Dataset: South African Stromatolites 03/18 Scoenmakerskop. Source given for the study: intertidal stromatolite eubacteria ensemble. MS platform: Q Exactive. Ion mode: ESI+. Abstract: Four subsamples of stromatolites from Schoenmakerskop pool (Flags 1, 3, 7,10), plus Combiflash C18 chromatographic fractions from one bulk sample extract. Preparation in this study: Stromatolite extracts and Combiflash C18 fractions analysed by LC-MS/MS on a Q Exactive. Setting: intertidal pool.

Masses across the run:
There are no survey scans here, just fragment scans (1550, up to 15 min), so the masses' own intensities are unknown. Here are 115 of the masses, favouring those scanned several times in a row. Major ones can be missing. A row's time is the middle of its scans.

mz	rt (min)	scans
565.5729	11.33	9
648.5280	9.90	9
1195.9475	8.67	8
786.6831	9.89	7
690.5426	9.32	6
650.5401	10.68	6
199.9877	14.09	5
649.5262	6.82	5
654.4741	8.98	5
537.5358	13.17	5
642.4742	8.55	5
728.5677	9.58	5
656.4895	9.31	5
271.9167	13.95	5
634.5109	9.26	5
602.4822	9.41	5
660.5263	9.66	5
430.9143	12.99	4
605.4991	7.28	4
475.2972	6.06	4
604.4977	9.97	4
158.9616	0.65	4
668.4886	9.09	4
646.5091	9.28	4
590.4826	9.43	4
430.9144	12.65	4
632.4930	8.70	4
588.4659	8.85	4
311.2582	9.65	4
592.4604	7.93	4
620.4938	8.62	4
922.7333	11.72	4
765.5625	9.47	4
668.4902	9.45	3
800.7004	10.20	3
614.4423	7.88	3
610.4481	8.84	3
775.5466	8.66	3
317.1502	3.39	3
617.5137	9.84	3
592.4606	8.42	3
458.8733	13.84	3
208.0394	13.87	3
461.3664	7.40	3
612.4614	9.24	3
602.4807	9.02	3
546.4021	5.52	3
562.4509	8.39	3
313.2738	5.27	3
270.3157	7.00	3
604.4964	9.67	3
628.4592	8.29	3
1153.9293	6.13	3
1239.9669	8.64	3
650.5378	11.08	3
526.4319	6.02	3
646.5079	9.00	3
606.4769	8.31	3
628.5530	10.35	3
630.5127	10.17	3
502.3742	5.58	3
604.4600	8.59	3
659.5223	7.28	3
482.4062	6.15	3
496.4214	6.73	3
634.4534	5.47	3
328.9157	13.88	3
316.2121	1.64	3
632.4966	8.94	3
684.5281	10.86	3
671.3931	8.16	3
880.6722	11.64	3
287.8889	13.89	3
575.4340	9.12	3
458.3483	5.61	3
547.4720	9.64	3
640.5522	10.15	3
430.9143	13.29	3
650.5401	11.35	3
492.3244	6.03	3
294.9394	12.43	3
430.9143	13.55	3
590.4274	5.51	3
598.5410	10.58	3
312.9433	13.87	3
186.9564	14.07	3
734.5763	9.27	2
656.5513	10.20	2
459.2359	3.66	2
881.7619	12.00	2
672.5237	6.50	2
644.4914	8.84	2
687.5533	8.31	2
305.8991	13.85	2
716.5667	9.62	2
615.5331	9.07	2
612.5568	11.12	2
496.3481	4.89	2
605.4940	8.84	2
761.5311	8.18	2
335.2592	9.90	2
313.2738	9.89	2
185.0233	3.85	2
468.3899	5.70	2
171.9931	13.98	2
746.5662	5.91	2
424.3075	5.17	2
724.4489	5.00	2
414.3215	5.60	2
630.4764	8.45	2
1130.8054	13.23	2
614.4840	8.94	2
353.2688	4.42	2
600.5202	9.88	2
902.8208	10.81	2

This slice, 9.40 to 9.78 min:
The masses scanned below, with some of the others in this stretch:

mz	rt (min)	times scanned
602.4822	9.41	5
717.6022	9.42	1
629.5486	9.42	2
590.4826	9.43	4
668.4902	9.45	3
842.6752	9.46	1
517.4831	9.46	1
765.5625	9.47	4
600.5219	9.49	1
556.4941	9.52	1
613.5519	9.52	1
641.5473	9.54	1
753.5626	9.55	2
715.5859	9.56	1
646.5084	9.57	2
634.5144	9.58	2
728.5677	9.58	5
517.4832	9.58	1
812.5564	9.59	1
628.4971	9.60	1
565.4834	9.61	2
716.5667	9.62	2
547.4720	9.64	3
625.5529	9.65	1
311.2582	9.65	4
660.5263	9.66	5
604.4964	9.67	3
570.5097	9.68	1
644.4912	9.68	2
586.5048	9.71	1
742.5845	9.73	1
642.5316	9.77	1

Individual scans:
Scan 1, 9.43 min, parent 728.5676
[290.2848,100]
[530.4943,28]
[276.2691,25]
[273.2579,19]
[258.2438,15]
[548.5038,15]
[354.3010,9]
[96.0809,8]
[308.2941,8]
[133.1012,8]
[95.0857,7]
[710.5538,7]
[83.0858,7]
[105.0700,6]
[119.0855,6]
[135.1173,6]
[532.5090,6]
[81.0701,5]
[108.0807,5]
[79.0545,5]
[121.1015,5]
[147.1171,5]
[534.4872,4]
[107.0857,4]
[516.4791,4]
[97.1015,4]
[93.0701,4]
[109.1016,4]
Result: C41H78NO9+; most likely C41H77NO9 as [M+H]+. No structure assigned. Estimated probability 0.95. Likely class: Sphingolipids.
Peak formulas, by exact mass: 79.0545: C6H7+ | 81.0701: C6H9+ | 83.0858: C6H11+ | 93.0701: C7H9+ | 95.0857: C7H11+ | 96.0809: C6H10N+ | 97.1015: C7H13+ | 105.0700: C8H9+ | 107.0857: C8H11+ | 108.0807: C7H10N+ | 119.0855: C9H11+ | 133.1012: C10H13+ | 135.1173: C10H15+ | 147.1171: C11H15+ | 258.2438: C15H32NO2+ | 273.2579: C20H33+ | 276.2691: C19H34N+ | 290.2848: C20H36N+ | 308.2941: C20H38NO+ | 354.3010: C21H40NO3+ | 516.4791: C34H62NO2+ | 530.4943: C35H64NO2+ | 532.5090: C35H66NO2+ | 534.4872: C34H64NO3+ | 548.5038: C35H66NO3+

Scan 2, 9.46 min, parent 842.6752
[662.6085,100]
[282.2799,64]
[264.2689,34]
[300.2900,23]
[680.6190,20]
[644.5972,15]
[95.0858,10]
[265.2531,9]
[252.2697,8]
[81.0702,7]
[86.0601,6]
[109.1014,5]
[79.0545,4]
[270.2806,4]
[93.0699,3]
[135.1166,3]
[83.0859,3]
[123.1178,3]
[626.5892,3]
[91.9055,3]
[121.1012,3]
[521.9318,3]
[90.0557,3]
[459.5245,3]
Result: C48H92NO10+; most likely C48H91NO10 as [M+H]+. No structure assigned. Estimated probability 0.97.
Peak formulas, by exact mass: 79.0545: C6H7+ | 81.0702: C6H9+ | 86.0601: C4H8NO+ | 95.0858: C7H11+ | 109.1014: C8H13+ | 252.2697: C17H34N+ | 264.2689: C18H34N+ | 265.2531: C18H33O+ | 282.2799: C18H36NO+ | 300.2900: C18H38NO2+ | 644.5972: C42H78NO3+ | 662.6085: C42H80NO4+ | 680.6190: C42H82NO5+

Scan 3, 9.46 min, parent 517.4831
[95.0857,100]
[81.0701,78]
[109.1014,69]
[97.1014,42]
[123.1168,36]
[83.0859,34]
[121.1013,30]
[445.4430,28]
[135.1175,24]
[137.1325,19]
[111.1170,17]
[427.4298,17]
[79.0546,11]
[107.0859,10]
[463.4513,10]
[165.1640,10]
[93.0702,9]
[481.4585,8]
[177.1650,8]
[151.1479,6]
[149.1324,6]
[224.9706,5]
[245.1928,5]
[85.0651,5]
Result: C31H65O5+; most likely C31H64O5 as [M+H]+. No structure assigned. Estimated probability 0.97.
Peak formulas, by exact mass: 79.0546: C6H7+ | 81.0701: C6H9+ | 83.0859: C6H11+ | 85.0651: C5H9O+ | 93.0702: C7H9+ | 95.0857: C7H11+ | 97.1014: C7H13+ | 107.0859: C8H11+ | 109.1014: C8H13+ | 111.1170: C8H15+ | 135.1175: C10H15+ | 137.1325: C10H17+ | 149.1324: C11H17+ | 151.1479: C11H19+ | 165.1640: C12H21+ | 427.4298: C31H55+ | 463.4513: C31H59O2+ (loss of 3 H2O)

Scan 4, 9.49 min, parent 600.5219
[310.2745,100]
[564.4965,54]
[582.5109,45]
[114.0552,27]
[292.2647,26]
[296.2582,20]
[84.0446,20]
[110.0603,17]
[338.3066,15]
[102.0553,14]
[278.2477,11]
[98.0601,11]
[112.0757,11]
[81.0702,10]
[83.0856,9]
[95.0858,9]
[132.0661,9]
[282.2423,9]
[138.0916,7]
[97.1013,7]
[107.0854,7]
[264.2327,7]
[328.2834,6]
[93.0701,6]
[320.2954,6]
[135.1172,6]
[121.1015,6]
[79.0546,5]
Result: A weak lead: Cer 35:1;O5, C35H69NO6, [M+H]+. Estimated probability 0.55.
Peak formulas, by exact mass: 79.0546: C6H7+ | 81.0702: C6H9+ | 83.0856: C6H11+ | 84.0446: C4H6NO+ | 93.0701: C7H9+ | 95.0858: C7H11+ | 97.1013: C7H13+ | 98.0601: C5H8NO+ | 102.0553: C4H8NO2+ | 107.0854: C8H11+ | 110.0603: C6H8NO+ | 112.0757: C6H10NO+ | 114.0552: C5H8NO2+ | 132.0661: C5H10NO3+ | 135.1172: C10H15+ | 138.0916: C8H12NO+ | 264.2327: C17H30NO+ | 278.2477: C18H32NO+ | 282.2423: C17H32NO2+ | 292.2647: C19H34NO+ | 296.2582: C18H34NO2+ | 310.2745: C19H36NO2+ | 320.2954: C21H38NO+ | 338.3066: C21H40NO2+ | 582.5109: C35H68NO5+ (loss of H2O)

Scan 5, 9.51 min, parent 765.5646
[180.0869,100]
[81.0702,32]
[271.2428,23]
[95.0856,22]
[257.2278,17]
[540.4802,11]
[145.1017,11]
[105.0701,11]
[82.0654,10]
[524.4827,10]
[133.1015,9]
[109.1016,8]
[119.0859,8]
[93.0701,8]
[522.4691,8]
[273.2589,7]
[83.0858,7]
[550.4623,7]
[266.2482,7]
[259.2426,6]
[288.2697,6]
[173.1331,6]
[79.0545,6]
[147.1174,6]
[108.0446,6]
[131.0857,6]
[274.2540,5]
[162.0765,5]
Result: By mass alone: 173.1331 C13H17+, 162.0765 C6H12NO4+, 147.1174 C11H15+, 145.1017 C11H13+, 133.1015 C10H13+, 131.0857 C10H11+, 119.0859 C9H11+, 109.1016 C8H13+, 108.0446 C6H6NO+, 105.0701 C8H9+, 95.0856 C7H11+, 93.0701 C7H9+, 83.0858 C6H11+, 82.0654 C5H8N+, 81.0702 C6H9+, 79.0545 C6H7+.

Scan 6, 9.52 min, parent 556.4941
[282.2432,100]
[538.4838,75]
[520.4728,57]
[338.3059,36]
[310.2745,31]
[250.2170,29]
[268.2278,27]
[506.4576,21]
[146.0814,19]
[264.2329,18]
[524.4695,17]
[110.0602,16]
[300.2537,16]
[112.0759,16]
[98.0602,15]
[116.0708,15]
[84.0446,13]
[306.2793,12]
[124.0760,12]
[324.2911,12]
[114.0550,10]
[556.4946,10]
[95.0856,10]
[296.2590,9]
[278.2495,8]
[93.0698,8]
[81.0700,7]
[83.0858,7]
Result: C33H66NO5+; most likely C33H65NO5 as [M+H]+. No structure assigned. Estimated probability 0.99.
Peak formulas, by exact mass: 81.0700: C6H9+ | 83.0858: C6H11+ | 84.0446: C4H6NO+ | 93.0698: C7H9+ | 95.0856: C7H11+ | 98.0602: C5H8NO+ | 110.0602: C6H8NO+ | 112.0759: C6H10NO+ | 114.0550: C5H8NO2+ | 116.0708: C5H10NO2+ | 124.0760: C7H10NO+ | 146.0814: C6H12NO3+ | 250.2170: C16H28NO+ | 264.2329: C17H30NO+ | 268.2278: C16H30NO2+ | 282.2432: C17H32NO2+ | 296.2590: C18H34NO2+ | 300.2537: C17H34NO3+ | 310.2745: C19H36NO2+ | 324.2911: C20H38NO2+ | 338.3059: C21H40NO2+ | 506.4576: C32H60NO3+ | 520.4728: C33H62NO3+ (loss of 2 H2O) | 524.4695: C32H62NO4+ (loss of CH4O) | 538.4838: C33H64NO4+ (loss of H2O) | 556.4946: C33H66NO5+ precursor

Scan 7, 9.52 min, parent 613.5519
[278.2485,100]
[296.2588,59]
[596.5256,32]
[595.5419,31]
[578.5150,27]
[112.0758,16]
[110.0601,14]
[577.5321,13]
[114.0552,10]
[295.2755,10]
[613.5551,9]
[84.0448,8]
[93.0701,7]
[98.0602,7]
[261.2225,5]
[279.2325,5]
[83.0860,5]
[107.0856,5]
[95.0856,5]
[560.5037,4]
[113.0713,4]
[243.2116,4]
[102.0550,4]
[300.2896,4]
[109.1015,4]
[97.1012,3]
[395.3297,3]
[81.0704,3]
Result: C36H73N2O5+; most likely C36H72N2O5 as [M+H]+. No structure assigned. Estimated probability 0.84.
Peak formulas, by exact mass: 83.0860: C6H11+ | 84.0448: C4H6NO+ | 93.0701: C7H9+ | 95.0856: C7H11+ | 98.0602: C5H8NO+ | 102.0550: C4H8NO2+ | 107.0856: C8H11+ | 110.0601: C6H8NO+ | 112.0758: C6H10NO+ | 113.0713: C5H9N2O+ | 114.0552: C5H8NO2+ | 243.2116: C18H27+ | 261.2225: C18H29O+ | 278.2485: C18H32NO+ | 279.2325: C18H31O2+ | 295.2755: C18H35N2O+ | 296.2588: C18H34NO2+ | 560.5037: C36H66NO3+ (loss of 2 H2O + NH3) | 577.5321: C36H69N2O3+ (loss of 2 H2O) | 578.5150: C36H68NO4+ (loss of H2O + NH3) | 595.5419: C36H71N2O4+ (loss of H2O) | 596.5256: C36H70NO5+ (loss of NH3) | 613.5551: C36H73N2O5+ precursor

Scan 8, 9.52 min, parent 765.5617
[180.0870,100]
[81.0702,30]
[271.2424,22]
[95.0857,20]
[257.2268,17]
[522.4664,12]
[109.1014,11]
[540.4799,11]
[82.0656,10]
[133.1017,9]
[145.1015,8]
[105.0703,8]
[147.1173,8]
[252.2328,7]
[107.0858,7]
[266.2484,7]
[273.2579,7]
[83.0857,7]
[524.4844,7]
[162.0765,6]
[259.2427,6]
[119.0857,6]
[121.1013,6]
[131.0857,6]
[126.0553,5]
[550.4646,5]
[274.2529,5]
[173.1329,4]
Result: By mass alone: 162.0765 C6H12NO4+, 147.1173 C11H15+, 145.1015 C11H13+, 133.1017 C10H13+, 131.0857 C10H11+, 126.0553 C6H8NO2+, 119.0857 C9H11+, 109.1014 C8H13+, 107.0858 C8H11+, 105.0703 C8H9+, 95.0857 C7H11+, 83.0857 C6H11+, 82.0656 C5H8N+, 81.0702 C6H9+.

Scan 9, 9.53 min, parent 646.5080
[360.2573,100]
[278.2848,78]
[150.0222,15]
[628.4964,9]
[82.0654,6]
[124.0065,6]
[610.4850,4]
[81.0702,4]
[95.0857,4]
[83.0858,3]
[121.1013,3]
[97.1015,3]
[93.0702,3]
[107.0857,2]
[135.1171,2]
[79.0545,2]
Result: C36H72NO6S+; most likely C36H71NO6S as [M+H]+. No structure assigned. Estimated probability 0.89.
Peak formulas, by exact mass: 81.0702: C6H9+ | 82.0654: C5H8N+ | 124.0065: C2H6NO3S+ | 150.0222: C4H8NO3S+ | 278.2848: C19H36N+ | 360.2573: C19H38NO3S+ | 610.4850: C36H68NO4S+ (loss of 2 H2O) | 628.4964: C36H70NO5S+ (loss of H2O)
Candidates for C36H71NO6S [M+H]+, with the chance of each: 0.17 CCCCCCCCCCCCCCC=CC(O)C(CS(=O)(=O)O)NC(=O)C(O)CCCCCCCCCCCCCCC | 0.16 CC(C)CCCCCCCCCCCC=CC(O)C(CS(=O)(=O)O)NC(=O)CC(O)CCCCCCCCCCCC(C)C (in silico) | 0.67 other

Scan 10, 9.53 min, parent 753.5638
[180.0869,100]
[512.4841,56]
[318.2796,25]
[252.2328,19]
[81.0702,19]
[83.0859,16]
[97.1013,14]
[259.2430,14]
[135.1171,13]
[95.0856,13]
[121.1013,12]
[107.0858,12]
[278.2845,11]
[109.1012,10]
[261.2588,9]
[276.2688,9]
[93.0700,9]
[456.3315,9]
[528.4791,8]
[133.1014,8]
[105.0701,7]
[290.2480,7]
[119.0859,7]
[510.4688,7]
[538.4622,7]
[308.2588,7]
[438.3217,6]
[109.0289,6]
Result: Tentative formulas, best first: C42H77N2O9+ 0.81. The first would be C42H76N2O9 as [M+H]+. If C42H77N2O9+: fragment formulas: 528.4791 C35H62NO2+, 512.4841 C35H62NO+, 510.4688 C35H60NO+, 456.3315 C25H46NO6+, 438.3217 C25H44NO5+, 318.2796 C21H36NO+, 308.2588 C19H34NO2+, 290.2480 C19H32NO+, 278.2845 C19H36N+, 276.2688 C19H34N+, 261.2588 C19H33+, 259.2430 C19H31+, 252.2328 C16H30NO+, 180.0869 C6H14NO5+, 135.1171 C10H15+, 133.1014 C10H13+, 119.0859 C9H11+, 109.1012 C8H13+, 109.0289 C6H5O2+, 107.0858 C8H11+, 105.0701 C8H9+, 97.1013 C7H13+, 95.0856 C7H11+, 93.0700 C7H9+, 83.0859 C6H11+, 81.0702 C6H9+.

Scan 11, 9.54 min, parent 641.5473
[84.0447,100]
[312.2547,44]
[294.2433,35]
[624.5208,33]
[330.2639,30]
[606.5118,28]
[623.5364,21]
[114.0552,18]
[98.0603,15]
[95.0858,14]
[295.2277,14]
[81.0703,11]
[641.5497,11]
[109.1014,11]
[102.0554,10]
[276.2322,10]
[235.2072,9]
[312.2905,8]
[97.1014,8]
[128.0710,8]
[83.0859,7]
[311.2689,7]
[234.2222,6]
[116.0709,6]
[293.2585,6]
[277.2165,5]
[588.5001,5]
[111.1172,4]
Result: The ion is C37H73N2O6+. Estimated probability 0.99.
Peak formulas, by exact mass: 81.0703: C6H9+ | 83.0859: C6H11+ | 84.0447: C4H6NO+ | 95.0858: C7H11+ | 97.1014: C7H13+ | 98.0603: C5H8NO+ | 102.0554: C4H8NO2+ | 109.1014: C8H13+ | 111.1172: C8H15+ | 114.0552: C5H8NO2+ | 116.0709: C5H10NO2+ | 128.0710: C6H10NO2+ | 234.2222: C16H28N+ | 276.2322: C18H30NO+ | 277.2165: C18H29O2+ | 293.2585: C18H33N2O+ | 294.2433: C18H32NO2+ | 295.2277: C18H31O3+ | 311.2689: C18H35N2O2+ | 312.2547: C18H34NO3+ | 312.2905: C19H38NO2+ | 330.2639: C18H36NO4+ | 588.5001: C37H66NO4+ (loss of 2 H2O + NH3) | 606.5118: C37H68NO5+ (loss of H2O + NH3) | 623.5364: C37H71N2O5+ (loss of H2O) | 624.5208: C37H70NO6+ (loss of NH3) | 641.5497: C37H73N2O6+ precursor

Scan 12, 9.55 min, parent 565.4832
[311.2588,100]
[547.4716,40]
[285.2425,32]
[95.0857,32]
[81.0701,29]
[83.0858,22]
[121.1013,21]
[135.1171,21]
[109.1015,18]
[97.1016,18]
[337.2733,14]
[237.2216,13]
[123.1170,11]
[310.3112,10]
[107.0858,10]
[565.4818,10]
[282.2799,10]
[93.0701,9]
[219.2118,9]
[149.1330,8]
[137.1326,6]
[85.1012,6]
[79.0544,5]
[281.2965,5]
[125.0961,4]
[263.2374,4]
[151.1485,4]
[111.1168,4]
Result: The ion is C35H65O5+. Estimated probability 0.97. Likely class: Glycerolipids.
Peak formulas, by exact mass: 79.0544: C6H7+ | 81.0701: C6H9+ | 83.0858: C6H11+ | 85.1012: C6H13+ | 93.0701: C7H9+ | 95.0857: C7H11+ | 97.1016: C7H13+ | 107.0858: C8H11+ | 109.1015: C8H13+ | 125.0961: C8H13O+ | 135.1171: C10H15+ | 137.1326: C10H17+ | 149.1330: C11H17+ | 219.2118: C16H27+ | 237.2216: C16H29O+ | 285.2425: C17H33O3+ | 311.2588: C19H35O3+ | 337.2733: C21H37O3+ | 547.4716: C35H63O4+ (loss of H2O) | 565.4818: C35H65O5+ precursor

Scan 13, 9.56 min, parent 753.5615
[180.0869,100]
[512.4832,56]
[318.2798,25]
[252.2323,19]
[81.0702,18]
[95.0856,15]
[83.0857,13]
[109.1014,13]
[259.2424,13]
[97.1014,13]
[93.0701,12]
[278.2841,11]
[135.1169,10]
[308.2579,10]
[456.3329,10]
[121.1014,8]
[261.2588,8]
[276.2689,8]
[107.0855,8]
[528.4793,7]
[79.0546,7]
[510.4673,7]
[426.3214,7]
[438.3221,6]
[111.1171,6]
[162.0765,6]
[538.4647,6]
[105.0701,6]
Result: By mass alone: 162.0765 C6H12NO4+, 135.1169 C10H15+, 111.1171 C8H15+, 109.1014 C8H13+, 107.0855 C8H11+, 105.0701 C8H9+, 97.1014 C7H13+, 95.0856 C7H11+, 93.0701 C7H9+, 83.0857 C6H11+, 81.0702 C6H9+, 79.0546 C6H7+. Tentative formulas, best first: C42H77N2O9+ 0.49.

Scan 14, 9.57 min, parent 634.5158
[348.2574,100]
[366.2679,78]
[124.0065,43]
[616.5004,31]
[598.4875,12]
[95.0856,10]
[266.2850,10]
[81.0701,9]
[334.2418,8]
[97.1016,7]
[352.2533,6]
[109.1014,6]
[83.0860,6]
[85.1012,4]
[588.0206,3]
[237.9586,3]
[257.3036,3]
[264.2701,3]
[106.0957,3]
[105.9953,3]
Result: By mass alone: 109.1014 C8H13+, 97.1016 C7H13+, 95.0856 C7H11+, 83.0860 C6H11+, 81.0701 C6H9+.

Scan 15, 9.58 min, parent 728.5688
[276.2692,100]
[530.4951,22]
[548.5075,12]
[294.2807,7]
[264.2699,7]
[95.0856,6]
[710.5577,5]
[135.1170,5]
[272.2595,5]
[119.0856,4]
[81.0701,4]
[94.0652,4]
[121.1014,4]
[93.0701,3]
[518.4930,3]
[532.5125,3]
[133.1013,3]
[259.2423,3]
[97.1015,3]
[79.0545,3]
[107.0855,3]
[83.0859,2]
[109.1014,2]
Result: Lipid HexCer 35:2;O3 (C41H77NO9, [M+H]+); chains and positions are not fixed. Estimated probability 0.91.
Peak formulas, by exact mass: 95.0856: C7H11+ | 135.1170: C10H15+ | 264.2699: C18H34N+ | 272.2595: C16H34NO2+ | 276.2692: C19H34N+ | 530.4951: C35H64NO2+ | 710.5577: C41H76NO8+ (loss of H2O)

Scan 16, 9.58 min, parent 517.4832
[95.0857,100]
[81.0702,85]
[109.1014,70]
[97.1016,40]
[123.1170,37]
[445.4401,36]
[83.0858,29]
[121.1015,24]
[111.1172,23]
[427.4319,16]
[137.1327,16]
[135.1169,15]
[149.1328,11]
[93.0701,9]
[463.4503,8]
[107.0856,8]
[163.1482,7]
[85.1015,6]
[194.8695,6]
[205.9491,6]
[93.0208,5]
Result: C31H65O5+; most likely C31H64O5 as [M+H]+. No structure assigned. Estimated probability 0.96.
Peak formulas, by exact mass: 81.0702: C6H9+ | 83.0858: C6H11+ | 85.1015: C6H13+ | 93.0701: C7H9+ | 95.0857: C7H11+ | 97.1016: C7H13+ | 107.0856: C8H11+ | 109.1014: C8H13+ | 111.1172: C8H15+ | 135.1169: C10H15+ | 137.1327: C10H17+ | 149.1328: C11H17+ | 163.1482: C12H19+ | 427.4319: C31H55+ | 445.4401: C31H57O+ | 463.4503: C31H59O2+ (loss of 3 H2O)

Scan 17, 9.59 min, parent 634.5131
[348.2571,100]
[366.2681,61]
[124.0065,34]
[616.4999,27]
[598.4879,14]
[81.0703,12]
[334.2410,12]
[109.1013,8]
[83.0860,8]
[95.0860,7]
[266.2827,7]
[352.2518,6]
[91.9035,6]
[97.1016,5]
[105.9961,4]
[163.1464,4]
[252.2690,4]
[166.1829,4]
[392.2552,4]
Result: By mass alone: 109.1013 C8H13+, 97.1016 C7H13+, 95.0860 C7H11+, 83.0860 C6H11+, 81.0703 C6H9+.

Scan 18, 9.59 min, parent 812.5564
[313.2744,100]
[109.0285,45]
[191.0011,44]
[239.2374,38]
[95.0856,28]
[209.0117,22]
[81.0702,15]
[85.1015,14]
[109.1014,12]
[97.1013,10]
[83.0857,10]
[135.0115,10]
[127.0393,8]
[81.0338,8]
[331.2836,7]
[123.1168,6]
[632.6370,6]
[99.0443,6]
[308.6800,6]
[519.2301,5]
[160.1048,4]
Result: C41H82NO12S+; most likely C41H78O12S as [M+NH4]+. No structure assigned. Estimated probability 0.99. Likely class: Glycerolipids.
Peak formulas, by exact mass: 81.0338: C5H5O+ | 81.0702: C6H9+ | 83.0857: C6H11+ | 85.1015: C6H13+ | 95.0856: C7H11+ | 97.1013: C7H13+ | 99.0443: C5H7O2+ | 109.0285: C6H5O2+ | 109.1014: C8H13+ | 127.0393: C6H7O3+ | 135.0115: C4H7O3S+ | 191.0011: C6H7O5S+ | 209.0117: C6H9O6S+ | 239.2374: C16H31O+ | 313.2744: C19H37O3+ | 331.2836: C19H39O4+

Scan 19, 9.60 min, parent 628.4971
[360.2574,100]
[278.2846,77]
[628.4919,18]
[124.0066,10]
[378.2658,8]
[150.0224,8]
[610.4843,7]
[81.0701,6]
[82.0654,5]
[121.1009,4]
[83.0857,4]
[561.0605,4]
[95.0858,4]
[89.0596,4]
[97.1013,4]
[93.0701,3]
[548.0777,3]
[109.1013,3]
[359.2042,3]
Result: Appears at about the same time as scan 9, and the two masses fit one molecule, C36H71NO6S, as [M+H]+ there and [M+H-H2O]+ here. That would make the ion C36H70NO5S+.
Peak formulas, by exact mass: 81.0701: C6H9+ | 82.0654: C5H8N+ | 83.0857: C6H11+ | 95.0858: C7H11+ | 124.0066: C2H6NO3S+ | 150.0224: C4H8NO3S+ | 278.2846: C19H36N+ | 360.2574: C19H38NO3S+ | 628.4919: C36H70NO5S+ precursor

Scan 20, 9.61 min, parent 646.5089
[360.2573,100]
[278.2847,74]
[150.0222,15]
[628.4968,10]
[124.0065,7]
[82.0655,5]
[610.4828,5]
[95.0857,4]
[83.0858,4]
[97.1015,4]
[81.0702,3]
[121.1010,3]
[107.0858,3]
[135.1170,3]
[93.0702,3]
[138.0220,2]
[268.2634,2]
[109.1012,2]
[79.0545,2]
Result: C36H72NO6S+; most likely C36H71NO6S as [M+H]+. No structure assigned. Estimated probability 0.89.
Peak formulas, by exact mass: 82.0655: C5H8N+ | 124.0065: C2H6NO3S+ | 150.0222: C4H8NO3S+ | 278.2847: C19H36N+ | 360.2573: C19H38NO3S+ | 628.4968: C36H70NO5S+ (loss of H2O)
Candidates for C36H71NO6S [M+H]+, with the chance of each: 0.17 CCCCCCCCCCCCCCC=CC(O)C(CS(=O)(=O)O)NC(=O)C(O)CCCCCCCCCCCCCCC | 0.16 CC(C)CCCCCCCCCCCC=CC(O)C(CS(=O)(=O)O)NC(=O)CC(O)CCCCCCCCCCCC(C)C (in silico) | 0.67 other

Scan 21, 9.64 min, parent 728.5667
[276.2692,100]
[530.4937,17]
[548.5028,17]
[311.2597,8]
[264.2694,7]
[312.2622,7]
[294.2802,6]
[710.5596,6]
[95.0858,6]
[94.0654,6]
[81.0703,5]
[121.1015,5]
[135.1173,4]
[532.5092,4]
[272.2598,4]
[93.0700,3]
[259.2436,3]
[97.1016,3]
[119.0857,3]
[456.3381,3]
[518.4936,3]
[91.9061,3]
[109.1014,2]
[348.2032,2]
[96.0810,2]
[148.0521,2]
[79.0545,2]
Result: Lipid HexCer 35:2;O3 (C41H77NO9, [M+H]+); chains and positions are not fixed. Estimated probability 0.90.
Peak formulas, by exact mass: 81.0703: C6H9+ | 94.0654: C6H8N+ | 95.0858: C7H11+ | 135.1173: C10H15+ | 264.2694: C18H34N+ | 276.2692: C19H34N+ | 294.2802: C19H36NO+ | 530.4937: C35H64NO2+ | 532.5092: C35H66NO2+ | 548.5028: C35H66NO3+ | 710.5596: C41H76NO8+ (loss of H2O)

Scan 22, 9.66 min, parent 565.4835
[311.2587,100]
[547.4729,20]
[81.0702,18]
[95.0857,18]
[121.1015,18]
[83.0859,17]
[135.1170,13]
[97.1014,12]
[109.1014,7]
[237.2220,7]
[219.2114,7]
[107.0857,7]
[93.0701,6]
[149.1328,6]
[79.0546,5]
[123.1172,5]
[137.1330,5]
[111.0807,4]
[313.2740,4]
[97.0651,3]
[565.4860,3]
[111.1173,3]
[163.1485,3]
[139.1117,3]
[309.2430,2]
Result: The ion is C35H65O5+. Estimated probability 0.97.
Peak formulas, by exact mass: 79.0546: C6H7+ | 81.0702: C6H9+ | 83.0859: C6H11+ | 93.0701: C7H9+ | 95.0857: C7H11+ | 97.1014: C7H13+ | 107.0857: C8H11+ | 109.1014: C8H13+ | 135.1170: C10H15+ | 137.1330: C10H17+ | 149.1328: C11H17+ | 219.2114: C16H27+ | 237.2220: C16H29O+ | 311.2587: C19H35O3+ | 547.4729: C35H63O4+ (loss of H2O) | 565.4860: C35H65O5+ precursor

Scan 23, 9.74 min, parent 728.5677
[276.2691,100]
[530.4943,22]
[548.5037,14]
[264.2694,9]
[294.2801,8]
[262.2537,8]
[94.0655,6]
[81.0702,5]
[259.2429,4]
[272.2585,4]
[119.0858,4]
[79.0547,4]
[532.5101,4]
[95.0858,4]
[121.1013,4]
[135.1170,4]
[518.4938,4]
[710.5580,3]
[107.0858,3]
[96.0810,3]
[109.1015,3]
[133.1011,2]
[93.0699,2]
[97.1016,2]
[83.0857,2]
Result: Lipid HexCer 35:2;O3 (C41H77NO9, [M+H]+); chains and positions are not fixed. Estimated probability 0.92.
Peak formulas, by exact mass: 79.0547: C6H7+ | 81.0702: C6H9+ | 94.0655: C6H8N+ | 119.0858: C9H11+ | 259.2429: C19H31+ | 262.2537: C18H32N+ | 264.2694: C18H34N+ | 272.2585: C16H34NO2+ | 276.2691: C19H34N+ | 294.2801: C19H36NO+ | 530.4943: C35H64NO2+ | 548.5037: C35H66NO3+

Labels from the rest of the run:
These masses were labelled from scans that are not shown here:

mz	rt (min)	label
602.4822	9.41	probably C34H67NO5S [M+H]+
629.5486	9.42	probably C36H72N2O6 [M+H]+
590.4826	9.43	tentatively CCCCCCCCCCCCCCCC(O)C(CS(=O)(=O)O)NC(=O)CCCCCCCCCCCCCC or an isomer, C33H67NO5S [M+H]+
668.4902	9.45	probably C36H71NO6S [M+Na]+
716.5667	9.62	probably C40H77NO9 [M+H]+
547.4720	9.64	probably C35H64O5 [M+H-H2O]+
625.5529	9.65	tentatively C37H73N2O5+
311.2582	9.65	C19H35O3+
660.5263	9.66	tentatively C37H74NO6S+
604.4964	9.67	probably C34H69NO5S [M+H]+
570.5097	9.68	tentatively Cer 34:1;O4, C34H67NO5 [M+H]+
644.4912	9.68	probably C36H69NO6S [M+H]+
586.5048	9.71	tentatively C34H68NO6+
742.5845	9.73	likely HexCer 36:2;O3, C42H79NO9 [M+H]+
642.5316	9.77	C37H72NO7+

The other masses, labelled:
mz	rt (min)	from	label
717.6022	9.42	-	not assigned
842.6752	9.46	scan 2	probably C48H91NO10 [M+H]+
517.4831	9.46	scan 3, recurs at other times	probably C31H64O5 [M+H]+ (perhaps background, or a peak's tail)
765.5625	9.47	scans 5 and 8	not assigned
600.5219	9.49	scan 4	tentatively Cer 35:1;O5, C35H69NO6 [M+H]+
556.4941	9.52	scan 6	probably C33H65NO5 [M+H]+
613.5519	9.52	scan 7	probably C36H72N2O5 [M+H]+
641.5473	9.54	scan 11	C37H73N2O6+
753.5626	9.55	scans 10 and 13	not assigned
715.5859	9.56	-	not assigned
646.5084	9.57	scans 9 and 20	probably C36H71NO6S [M+H]+
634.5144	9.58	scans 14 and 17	not assigned
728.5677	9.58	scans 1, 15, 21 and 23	HexCer 35:2;O3, C41H77NO9 [M+H]+
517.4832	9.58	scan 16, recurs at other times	probably C31H64O5 [M+H]+ (perhaps background, or a peak's tail)
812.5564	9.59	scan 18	probably C41H78O12S [M+NH4]+
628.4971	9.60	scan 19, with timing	probably [M+H-H2O]+ of the molecule that gives 646.5084 (C36H71NO6S)
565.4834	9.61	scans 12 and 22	C35H65O5+

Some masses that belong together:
- At 9.57 min, 2 masses probably come from one molecule, C36H71NO6S: 646.5084 [M+H]+ and 628.4971 [M+H-H2O]+.